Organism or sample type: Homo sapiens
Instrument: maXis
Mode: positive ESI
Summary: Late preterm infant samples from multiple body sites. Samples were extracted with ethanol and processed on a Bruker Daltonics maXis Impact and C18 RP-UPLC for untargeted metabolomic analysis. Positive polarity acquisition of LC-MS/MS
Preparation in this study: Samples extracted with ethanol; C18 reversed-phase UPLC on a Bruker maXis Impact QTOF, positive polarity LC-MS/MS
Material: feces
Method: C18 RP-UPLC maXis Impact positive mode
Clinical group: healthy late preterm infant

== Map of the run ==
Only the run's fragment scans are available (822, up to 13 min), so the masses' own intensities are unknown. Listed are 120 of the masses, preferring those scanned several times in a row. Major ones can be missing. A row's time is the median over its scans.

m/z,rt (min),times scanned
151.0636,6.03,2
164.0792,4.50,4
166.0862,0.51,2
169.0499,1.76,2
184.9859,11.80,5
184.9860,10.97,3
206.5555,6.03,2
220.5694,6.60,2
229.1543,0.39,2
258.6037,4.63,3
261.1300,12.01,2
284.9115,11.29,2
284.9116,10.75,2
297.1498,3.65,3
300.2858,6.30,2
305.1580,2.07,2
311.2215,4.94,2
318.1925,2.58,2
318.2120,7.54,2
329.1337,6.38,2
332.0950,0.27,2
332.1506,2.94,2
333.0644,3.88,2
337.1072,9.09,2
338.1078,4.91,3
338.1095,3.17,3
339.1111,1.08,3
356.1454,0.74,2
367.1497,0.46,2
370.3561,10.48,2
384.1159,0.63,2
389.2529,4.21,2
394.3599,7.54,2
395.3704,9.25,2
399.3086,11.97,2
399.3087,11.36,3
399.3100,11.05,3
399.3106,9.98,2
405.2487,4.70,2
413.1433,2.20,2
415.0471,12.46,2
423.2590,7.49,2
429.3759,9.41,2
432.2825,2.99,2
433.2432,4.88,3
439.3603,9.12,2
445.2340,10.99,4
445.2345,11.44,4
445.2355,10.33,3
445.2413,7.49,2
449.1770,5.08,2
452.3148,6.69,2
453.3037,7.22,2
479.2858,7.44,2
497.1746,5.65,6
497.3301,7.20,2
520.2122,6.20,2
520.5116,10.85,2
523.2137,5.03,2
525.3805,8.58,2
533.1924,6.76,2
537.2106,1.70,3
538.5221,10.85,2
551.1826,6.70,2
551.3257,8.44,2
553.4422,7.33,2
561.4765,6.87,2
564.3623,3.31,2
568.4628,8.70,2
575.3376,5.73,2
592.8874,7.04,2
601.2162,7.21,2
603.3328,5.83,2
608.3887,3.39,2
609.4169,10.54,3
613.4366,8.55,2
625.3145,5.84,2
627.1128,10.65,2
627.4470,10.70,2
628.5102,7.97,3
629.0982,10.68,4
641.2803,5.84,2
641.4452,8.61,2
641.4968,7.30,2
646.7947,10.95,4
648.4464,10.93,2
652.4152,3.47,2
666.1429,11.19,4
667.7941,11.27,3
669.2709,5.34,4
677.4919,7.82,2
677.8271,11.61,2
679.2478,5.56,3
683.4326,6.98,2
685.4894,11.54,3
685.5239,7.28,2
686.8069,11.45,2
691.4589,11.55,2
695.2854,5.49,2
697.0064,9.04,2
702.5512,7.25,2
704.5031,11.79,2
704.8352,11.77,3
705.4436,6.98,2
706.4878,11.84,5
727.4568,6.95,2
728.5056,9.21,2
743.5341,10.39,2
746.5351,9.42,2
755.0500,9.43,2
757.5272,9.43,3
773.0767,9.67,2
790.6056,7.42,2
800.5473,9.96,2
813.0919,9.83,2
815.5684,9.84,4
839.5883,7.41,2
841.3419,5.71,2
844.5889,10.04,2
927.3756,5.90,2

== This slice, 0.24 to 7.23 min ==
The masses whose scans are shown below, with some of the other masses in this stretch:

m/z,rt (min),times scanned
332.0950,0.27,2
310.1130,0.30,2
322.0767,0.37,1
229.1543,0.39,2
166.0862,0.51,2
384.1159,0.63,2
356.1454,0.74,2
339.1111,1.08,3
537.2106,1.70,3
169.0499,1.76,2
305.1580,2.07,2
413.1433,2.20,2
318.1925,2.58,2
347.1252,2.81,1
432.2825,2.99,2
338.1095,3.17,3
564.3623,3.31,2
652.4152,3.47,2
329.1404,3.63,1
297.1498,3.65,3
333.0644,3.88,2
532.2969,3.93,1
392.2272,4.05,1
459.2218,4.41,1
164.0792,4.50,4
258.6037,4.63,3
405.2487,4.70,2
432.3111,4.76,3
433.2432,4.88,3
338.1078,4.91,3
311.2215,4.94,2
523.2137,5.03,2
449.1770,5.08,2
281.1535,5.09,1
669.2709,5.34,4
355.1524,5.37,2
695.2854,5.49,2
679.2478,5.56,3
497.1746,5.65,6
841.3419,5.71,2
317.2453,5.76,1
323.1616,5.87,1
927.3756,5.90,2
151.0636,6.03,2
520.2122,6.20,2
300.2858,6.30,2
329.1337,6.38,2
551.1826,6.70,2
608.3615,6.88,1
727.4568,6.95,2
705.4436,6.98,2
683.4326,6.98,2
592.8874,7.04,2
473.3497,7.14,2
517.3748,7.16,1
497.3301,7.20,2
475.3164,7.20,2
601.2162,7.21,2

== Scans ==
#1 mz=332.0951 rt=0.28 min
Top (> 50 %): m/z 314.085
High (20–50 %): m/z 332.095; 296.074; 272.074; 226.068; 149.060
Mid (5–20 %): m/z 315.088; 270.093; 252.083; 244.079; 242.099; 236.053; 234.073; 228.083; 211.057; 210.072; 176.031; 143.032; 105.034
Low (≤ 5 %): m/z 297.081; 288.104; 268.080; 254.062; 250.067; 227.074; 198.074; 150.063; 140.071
C11H19NNaO9+; most likely C11H19NO9 as [M+Na]+. No structure assigned. Class: Organooxygen compounds.
Possible structures for C11H19NO9 [M+Na]+ (probability):
N-acetylneuraminate, CC(=O)NC1C(O)CC(O)(C(=O)O)OC1C(O)C(O)CO (28%)
Aceneuramic acid, CC(=O)NC(C(O)CC(=O)C(=O)O)C(O)C(O)C(O)CO (10%)
CC(=O)N(O)C1C(O)CC(O)(C(=O)O)OC1CC(O)CO (8%)
CC(=O)NC1CC(O)(C(=O)O)OC(C(O)C(O)CO)C1O (7%)
CC(=O)NC(O)(CC(=O)C(=O)O)CC(O)C(O)C(O)CO (6%)
not listed (41%)
Peak assignments:
332.095 = C11H19NNaO9+ precursor
314.085 = C11H17NNaO8+ (H2O lost)
272.074 = C9H15NNaO7+ (C2H4O2 lost)
254.062 = C9H13NNaO6+ (C2H6O3 lost)
252.083 = C10H15NNaO5+ (CH4O4 lost)
244.079 = C8H15NNaO6+ (C3H4O3 lost)
242.099 = C9H17NNaO5+ (C2H2O4 lost)
228.083 = C8H15NNaO5+
226.068 = C8H13NNaO5+
211.057 = C8H12NaO5+
210.072 = C8H13NNaO4+
143.032 = C4H8NaO4+
105.034 = C7H5O+

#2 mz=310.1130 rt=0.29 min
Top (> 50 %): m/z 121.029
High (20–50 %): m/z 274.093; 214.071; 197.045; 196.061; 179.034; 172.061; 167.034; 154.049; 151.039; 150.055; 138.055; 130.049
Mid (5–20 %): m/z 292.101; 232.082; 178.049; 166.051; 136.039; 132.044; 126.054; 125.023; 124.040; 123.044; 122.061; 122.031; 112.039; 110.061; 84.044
Comes out with scan 1, and the two masses fit one molecule, C11H19NO9, as [M+Na]+ there and [M+H]+ here. The ion is then C11H20NO9+.
Peak assignments:
292.101 = C11H18NO8+ (H2O lost)
274.093 = C11H16NO7+ (2 H2O lost)
232.082 = C9H14NO6+ (C2H6O3 lost)
214.071 = C9H12NO5+
197.045 = C9H9O5+
196.061 = C9H10NO4+
179.034 = C9H7O4+
172.061 = C7H10NO4+
167.034 = C8H7O4+
166.051 = C8H8NO3+
154.049 = C7H8NO3+
151.039 = C8H7O3+
150.055 = C8H8NO2+
138.055 = C7H8NO2+
136.039 = C7H6NO2+
132.044 = C8H6NO+
130.049 = C5H8NO3+
126.054 = C6H8NO2+
125.023 = C6H5O3+
124.040 = C6H6NO2+
123.044 = C7H7O2+
122.061 = C7H8NO+
121.029 = C7H5O2+
112.039 = C5H6NO2+
110.061 = C6H8NO+
84.044 = C4H6NO+

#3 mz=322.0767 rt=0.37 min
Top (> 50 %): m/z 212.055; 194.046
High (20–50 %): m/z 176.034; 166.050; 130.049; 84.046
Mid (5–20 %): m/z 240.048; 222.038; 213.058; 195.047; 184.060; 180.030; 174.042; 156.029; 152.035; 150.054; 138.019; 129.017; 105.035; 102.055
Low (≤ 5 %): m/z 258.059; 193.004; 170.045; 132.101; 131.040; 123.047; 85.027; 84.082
C11H16NO10+; most likely C11H15NO10 as [M+H]+. No structure assigned. Class: Carboxylic acids and derivatives.
Peak assignments:
212.055 = C9H10NO5+
194.046 = C9H8NO4+
184.060 = C8H10NO4+
180.030 = C8H6NO4+
176.034 = C9H6NO3+
174.042 = C6H8NO5+
166.050 = C8H8NO3+
156.029 = C6H6NO4+
152.035 = C7H6NO3+
150.054 = C8H8NO2+
138.019 = C6H4NO3+
130.049 = C5H8NO3+
129.017 = C5H5O4+
105.035 = C7H5O+
102.055 = C4H8NO2+
84.046 = C4H6NO+

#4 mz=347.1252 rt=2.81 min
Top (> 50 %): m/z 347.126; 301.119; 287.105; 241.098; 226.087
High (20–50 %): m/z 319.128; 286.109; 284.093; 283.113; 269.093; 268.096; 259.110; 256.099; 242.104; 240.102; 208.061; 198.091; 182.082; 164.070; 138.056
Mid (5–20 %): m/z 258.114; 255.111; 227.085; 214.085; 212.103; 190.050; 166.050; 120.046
Ion formula probably C17H19N2O6+.
Peak assignments:
347.126 = C17H19N2O6+ precursor
319.128 = C16H19N2O5+ (CO lost)
301.119 = C16H17N2O4+ (CH2O2 lost)
287.105 = C15H15N2O4+ (C2H4O2 lost)
286.109 = C16H16NO4+ (CH3NO2 lost)
284.093 = C16H14NO4+ (CH5NO2 lost)
269.093 = C15H13N2O3+ (C2H6O3 lost)
268.096 = C16H14NO3+ (CH5NO3 lost)
259.110 = C14H15N2O3+ (C3H4O3 lost)
258.114 = C15H16NO3+ (C2H3NO3 lost)
256.099 = C15H14NO3+ (C2H5NO3 lost)
241.098 = C14H13N2O2+
240.102 = C15H14NO2+
226.087 = C14H12NO2+
208.061 = C10H10NO4+
198.091 = C13H12NO+
190.050 = C10H8NO3+
182.082 = C9H12NO3+
166.050 = C8H8NO3+
164.070 = C9H10NO2+
138.056 = C7H8NO2+
120.046 = C7H6NO+

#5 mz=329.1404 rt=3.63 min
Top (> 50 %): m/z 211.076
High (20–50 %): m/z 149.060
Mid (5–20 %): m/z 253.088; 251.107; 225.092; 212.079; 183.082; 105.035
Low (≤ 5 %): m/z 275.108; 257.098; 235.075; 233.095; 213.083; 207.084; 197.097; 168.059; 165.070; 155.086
C19H21O5+; most likely C19H20O5 as [M+H]+. No structure assigned.
Possible structures for C19H20O5 [M+H]+ (probability):
O=C1CCc2ccc(O)c(c2)-c2cc(ccc2O)CC(O)C(O)C1 (34%)
Casuarinondiol, O=C1CCC(O)Cc2ccc(O)c(c2)-c2cc(ccc2O)CC1O (5%)
not listed (61%)
Peak assignments:
253.088 = C16H13O3+ (C3H8O2 lost)
251.107 = C17H15O2+ (C2H6O3 lost)
225.092 = C15H13O2+
211.076 = C14H11O2+
183.082 = C13H11O+
155.086 = C12H11+
149.060 = C9H9O2+
105.035 = C7H5O+

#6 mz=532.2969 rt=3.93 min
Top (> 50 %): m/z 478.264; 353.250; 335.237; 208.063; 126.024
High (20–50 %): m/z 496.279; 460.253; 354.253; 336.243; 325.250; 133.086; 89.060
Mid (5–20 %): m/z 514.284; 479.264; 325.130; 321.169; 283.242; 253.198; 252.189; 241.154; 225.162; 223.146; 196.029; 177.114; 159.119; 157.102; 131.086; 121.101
C26H46NO8S+; most likely C26H45NO8S as [M+H]+. No structure assigned. Class: Steroids and steroid derivatives.
Peak assignments:
514.284 = C26H44NO7S+ (H2O lost)
496.279 = C26H42NO6S+ (2 H2O lost)
478.264 = C26H40NO5S+ (3 H2O lost)
460.253 = C26H38NO4S+
335.237 = C24H31O+
321.169 = C18H25O5+
283.242 = C21H31+
196.029 = C5H10NO5S+
177.114 = C8H17O4+
159.119 = C12H15+
157.102 = C12H13+
133.086 = C6H13O3+
131.086 = C10H11+
126.024 = C2H8NO3S+
121.101 = C9H13+
89.060 = C4H9O2+

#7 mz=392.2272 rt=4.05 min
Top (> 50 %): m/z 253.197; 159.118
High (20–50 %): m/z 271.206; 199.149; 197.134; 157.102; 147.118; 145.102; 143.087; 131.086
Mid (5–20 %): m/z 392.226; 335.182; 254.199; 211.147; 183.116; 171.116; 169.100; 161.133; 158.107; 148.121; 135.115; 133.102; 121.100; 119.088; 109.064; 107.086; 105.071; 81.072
Ion formula probably C22H34NO3S+.
Peak assignments:
392.226 = C22H34NO3S+ precursor
271.206 = C19H27O+
211.147 = C16H19+
199.149 = C15H19+
197.134 = C15H17+
183.116 = C14H15+
171.116 = C13H15+
161.133 = C12H17+
159.118 = C12H15+
157.102 = C12H13+
147.118 = C11H15+
145.102 = C11H13+
143.087 = C11H11+
133.102 = C10H13+
131.086 = C10H11+
121.100 = C9H13+
109.064 = C7H9O+
107.086 = C8H11+
105.071 = C8H9+
81.072 = C6H9+

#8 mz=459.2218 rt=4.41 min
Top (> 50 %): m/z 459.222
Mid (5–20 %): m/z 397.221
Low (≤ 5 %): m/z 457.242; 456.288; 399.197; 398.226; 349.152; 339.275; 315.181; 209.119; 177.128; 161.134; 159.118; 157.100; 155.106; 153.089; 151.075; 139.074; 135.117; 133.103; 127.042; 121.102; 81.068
Precursor loses C2H4O2 to 399.197, C12H20O10 to 135.117. Candidate ion formulas, none certain: C17H35N2O12+, score 0.10; C20H36NaO10+, score 0.09. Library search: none.

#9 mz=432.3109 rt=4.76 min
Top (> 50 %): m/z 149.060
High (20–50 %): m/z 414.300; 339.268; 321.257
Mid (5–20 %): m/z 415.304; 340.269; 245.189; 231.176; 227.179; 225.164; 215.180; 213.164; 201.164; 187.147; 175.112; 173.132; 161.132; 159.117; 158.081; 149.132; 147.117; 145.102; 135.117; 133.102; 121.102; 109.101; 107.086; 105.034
Ion formula C26H42NO4+; adduct and structure open. Class: Steroids and steroid derivatives.
Peak assignments:
414.300 = C26H40NO3+ (H2O lost)
339.268 = C24H35O+ (C2H7NO3 lost)
321.257 = C24H33+
245.189 = C17H25O+
231.176 = C16H23O+
227.179 = C17H23+
225.164 = C17H21+
215.180 = C16H23+
213.164 = C16H21+
201.164 = C15H21+
187.147 = C14H19+
175.112 = C12H15O+
173.132 = C13H17+
161.132 = C12H17+
159.117 = C12H15+
158.081 = C7H12NO3+
149.132 = C11H17+
149.060 = C9H9O2+
147.117 = C11H15+
145.102 = C11H13+
135.117 = C10H15+
133.102 = C10H13+
121.102 = C9H13+
109.101 = C8H13+
107.086 = C8H11+
105.034 = C7H5O+

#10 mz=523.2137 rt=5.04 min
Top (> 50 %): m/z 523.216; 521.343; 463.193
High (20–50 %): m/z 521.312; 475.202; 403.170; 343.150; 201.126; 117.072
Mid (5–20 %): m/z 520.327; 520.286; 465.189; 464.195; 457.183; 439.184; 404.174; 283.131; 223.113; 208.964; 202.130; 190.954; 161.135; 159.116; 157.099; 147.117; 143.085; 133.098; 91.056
C24H36NaO11+; most likely C24H36O11 as [M+Na]+. No structure assigned.
Peak assignments:
523.216 = C24H36NaO11+ precursor
463.193 = C22H32NaO9+ (C2H4O2 lost)
343.150 = C18H24NaO5+
161.135 = C12H17+
117.072 = C9H9+
91.056 = C7H7+

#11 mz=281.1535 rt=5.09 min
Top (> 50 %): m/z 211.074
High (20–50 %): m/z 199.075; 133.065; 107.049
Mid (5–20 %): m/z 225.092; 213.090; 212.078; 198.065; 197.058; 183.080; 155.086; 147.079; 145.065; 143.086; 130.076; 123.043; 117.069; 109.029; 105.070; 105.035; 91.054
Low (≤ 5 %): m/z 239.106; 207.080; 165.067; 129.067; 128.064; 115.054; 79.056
C19H21O2+; most likely C19H20O2 as [M+H]+. No structure assigned.
Possible structures (probability):
Oc1ccc2cc1Oc1ccc(cc1)CCCC=CCC2 as [M+H]+ (45%)
Acerogenin B, Oc1ccc2cc1Oc1ccc(cc1)CCCCC(O)CC2 as [M+H-H2O]+ (3%)
not listed (52%)
Peak assignments:
239.106 = C16H15O2+ (C3H6 lost)
225.092 = C15H13O2+ (C4H8 lost)
213.090 = C14H13O2+ (C5H8 lost)
211.074 = C14H11O2+ (C5H10 lost)
207.080 = C15H11O+ (C4H10O lost)
199.075 = C13H11O2+ (C6H10 lost)
183.080 = C13H11O+ (C6H10O lost)
155.086 = C12H11+
147.079 = C10H11O+
145.065 = C10H9O+
143.086 = C11H11+
133.065 = C9H9O+
123.043 = C7H7O2+
117.069 = C9H9+
115.054 = C9H7+
109.029 = C6H5O2+
107.049 = C7H7O+
105.070 = C8H9+
105.035 = C7H5O+
91.054 = C7H7+
79.056 = C6H7+

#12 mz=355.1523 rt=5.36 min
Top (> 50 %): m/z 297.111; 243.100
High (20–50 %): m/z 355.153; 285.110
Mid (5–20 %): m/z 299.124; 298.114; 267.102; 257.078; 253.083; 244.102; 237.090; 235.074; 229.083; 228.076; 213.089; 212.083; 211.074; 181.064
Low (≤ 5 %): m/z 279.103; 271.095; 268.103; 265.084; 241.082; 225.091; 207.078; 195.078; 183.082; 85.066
C21H23O5+; most likely C21H22O5 as [M+H]+. No structure assigned.
Peak assignments:
355.153 = C21H23O5+ precursor
297.111 = C18H17O4+ (C3H6O lost)
285.110 = C17H17O4+ (C4H6O lost)
279.103 = C18H15O3+ (C3H8O2 lost)
271.095 = C16H15O4+ (C5H8O lost)
267.102 = C17H15O3+ (C4H8O2 lost)
265.084 = C17H13O3+ (C4H10O2 lost)
243.100 = C15H15O3+
237.090 = C16H13O2+
235.074 = C16H11O2+
225.091 = C15H13O2+
211.074 = C14H11O2+
181.064 = C13H9O+
85.066 = C5H9O+

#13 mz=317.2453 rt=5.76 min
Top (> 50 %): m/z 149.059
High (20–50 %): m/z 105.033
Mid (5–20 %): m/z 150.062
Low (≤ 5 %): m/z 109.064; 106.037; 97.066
Ion formula C21H33O2+; adduct and structure open.
Peak assignments:
149.059 = C9H9O2+
109.064 = C7H9O+
105.033 = C7H5O+

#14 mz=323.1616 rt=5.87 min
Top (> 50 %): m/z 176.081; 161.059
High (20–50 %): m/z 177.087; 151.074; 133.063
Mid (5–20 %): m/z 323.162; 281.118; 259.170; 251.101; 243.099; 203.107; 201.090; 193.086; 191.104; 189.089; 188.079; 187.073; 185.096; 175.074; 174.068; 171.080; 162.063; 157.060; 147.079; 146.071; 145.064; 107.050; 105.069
Ion formula probably C21H23O3+. A better scan would help confirm this.

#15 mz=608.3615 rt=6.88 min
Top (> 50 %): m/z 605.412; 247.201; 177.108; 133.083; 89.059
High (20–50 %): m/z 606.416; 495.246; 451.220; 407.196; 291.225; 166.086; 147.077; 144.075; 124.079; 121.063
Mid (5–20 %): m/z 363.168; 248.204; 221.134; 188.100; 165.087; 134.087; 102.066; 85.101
Fragments with one fitting formula: 89.059 C4H9O2+, 85.101 C6H13+. No formula scored well. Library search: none.

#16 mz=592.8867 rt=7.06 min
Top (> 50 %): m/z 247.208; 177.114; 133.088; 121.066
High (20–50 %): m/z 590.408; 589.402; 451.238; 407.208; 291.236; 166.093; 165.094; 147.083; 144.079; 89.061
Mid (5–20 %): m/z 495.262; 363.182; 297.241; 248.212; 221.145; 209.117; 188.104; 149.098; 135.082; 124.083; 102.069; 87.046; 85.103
Fragments with one fitting formula: 89.061 C4H9O2+, 87.046 C4H7O2+, 85.103 C6H13+. No formula scored well. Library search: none.

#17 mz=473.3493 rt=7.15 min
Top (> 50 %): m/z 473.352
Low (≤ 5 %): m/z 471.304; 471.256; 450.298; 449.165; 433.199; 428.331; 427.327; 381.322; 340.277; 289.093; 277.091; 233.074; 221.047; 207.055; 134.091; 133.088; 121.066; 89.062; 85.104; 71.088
Ion formula probably C26H49O7+. A better scan would help confirm this.

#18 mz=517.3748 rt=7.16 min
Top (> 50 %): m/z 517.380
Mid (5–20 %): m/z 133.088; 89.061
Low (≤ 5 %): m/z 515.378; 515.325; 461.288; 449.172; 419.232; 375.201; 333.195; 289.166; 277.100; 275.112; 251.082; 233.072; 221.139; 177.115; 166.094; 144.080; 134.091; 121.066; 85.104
Tentatively Dodecylheptaglycol, CCCCCCCCCCCCOCCOCCOCCOCCOCCOCCOCCO or a related isomer (C26H54O8, [M+Na]+). Class: Organooxygen compounds. Another ion of the same compound would help confirm this.
Peak assignments:
375.201 = C16H32NaO8+
289.166 = C12H26NaO6+
221.139 = C10H21O5+
133.088 = C6H13O3+
121.066 = C8H9O+
89.061 = C4H9O2+

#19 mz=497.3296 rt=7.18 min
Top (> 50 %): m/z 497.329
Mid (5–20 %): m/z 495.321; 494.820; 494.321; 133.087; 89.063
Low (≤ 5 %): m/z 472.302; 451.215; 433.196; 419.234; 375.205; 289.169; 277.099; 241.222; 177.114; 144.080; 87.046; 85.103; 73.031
Fragments with one fitting formula: 87.046 C4H7O2+, 85.103 C6H13+. No formula scored well. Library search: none.

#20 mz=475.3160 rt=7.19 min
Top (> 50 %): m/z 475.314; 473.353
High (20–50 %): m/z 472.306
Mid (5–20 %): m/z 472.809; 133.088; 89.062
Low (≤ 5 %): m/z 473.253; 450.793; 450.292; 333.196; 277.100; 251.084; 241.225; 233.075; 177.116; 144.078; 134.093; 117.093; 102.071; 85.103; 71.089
Ion formula probably C27H43N2O5+. This spectrum alone may not be enough to confirm it. Much of the strong signal is not assigned to this ion.

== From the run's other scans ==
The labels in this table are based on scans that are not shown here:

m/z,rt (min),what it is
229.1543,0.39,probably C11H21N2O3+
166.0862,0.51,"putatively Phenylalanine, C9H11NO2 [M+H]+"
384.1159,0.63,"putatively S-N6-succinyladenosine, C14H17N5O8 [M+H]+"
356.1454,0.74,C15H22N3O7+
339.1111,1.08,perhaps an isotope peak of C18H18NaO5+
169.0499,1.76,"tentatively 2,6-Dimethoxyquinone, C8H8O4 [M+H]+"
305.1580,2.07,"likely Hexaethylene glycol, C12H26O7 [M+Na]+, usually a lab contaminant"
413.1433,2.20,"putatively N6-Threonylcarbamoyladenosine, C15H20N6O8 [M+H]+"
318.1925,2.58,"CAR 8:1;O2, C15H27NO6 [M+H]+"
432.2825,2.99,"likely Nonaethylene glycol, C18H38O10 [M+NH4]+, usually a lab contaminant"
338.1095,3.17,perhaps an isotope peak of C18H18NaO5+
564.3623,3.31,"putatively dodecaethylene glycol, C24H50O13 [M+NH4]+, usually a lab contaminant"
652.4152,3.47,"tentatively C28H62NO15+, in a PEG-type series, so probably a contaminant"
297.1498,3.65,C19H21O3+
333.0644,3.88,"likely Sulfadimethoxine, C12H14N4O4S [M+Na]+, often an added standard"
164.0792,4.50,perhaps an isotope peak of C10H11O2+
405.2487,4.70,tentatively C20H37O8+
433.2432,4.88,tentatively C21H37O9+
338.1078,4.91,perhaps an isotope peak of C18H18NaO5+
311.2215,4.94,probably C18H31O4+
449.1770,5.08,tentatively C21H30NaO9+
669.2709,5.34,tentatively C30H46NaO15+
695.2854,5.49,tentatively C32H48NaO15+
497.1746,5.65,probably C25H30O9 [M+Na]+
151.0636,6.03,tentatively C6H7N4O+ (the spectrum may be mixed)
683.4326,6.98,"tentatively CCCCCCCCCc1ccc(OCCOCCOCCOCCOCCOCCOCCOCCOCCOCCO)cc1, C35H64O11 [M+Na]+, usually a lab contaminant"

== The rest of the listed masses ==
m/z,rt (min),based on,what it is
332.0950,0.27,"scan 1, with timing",probably [M+Na]+ of the molecule that gives 310.1130 (C11H19NO9)
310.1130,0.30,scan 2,probably C11H19NO9 [M+H]+
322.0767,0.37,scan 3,probably C11H15NO10 [M+H]+
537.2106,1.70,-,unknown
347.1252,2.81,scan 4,tentatively C17H19N2O6+
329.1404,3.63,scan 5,probably C19H20O5 [M+H]+
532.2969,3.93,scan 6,probably C26H45NO8S [M+H]+
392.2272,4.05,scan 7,tentatively C22H34NO3S+
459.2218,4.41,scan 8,unknown
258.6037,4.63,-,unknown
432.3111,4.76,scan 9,C26H42NO4+
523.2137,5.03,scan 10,probably C24H36O11 [M+Na]+
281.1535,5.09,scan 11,probably C19H20O2 [M+H]+
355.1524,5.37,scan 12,probably C21H22O5 [M+H]+
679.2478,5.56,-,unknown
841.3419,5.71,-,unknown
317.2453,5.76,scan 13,C21H33O2+
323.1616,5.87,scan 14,tentatively C21H23O3+
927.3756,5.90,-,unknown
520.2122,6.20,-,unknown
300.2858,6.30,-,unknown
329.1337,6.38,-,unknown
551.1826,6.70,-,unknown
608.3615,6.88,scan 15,unknown
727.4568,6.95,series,"likely an ethoxylated polymer, one of a series 44.026 Da apart in neutral mass"
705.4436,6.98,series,"likely an ethoxylated polymer, one of a series 44.026 Da apart in neutral mass"
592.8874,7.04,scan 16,unknown
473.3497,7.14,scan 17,tentatively C26H49O7+
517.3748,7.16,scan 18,"tentatively Dodecylheptaglycol or an isomer, C26H54O8 [M+Na]+, usually a lab contaminant"
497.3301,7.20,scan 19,unknown
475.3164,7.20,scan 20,tentatively C27H43N2O5+ (the spectrum may be mixed)
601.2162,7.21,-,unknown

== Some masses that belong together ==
- At 0.30 min, 2 masses probably come from one molecule, C11H19NO9: 310.1130 [M+H]+ and 332.0950 [M+Na]+.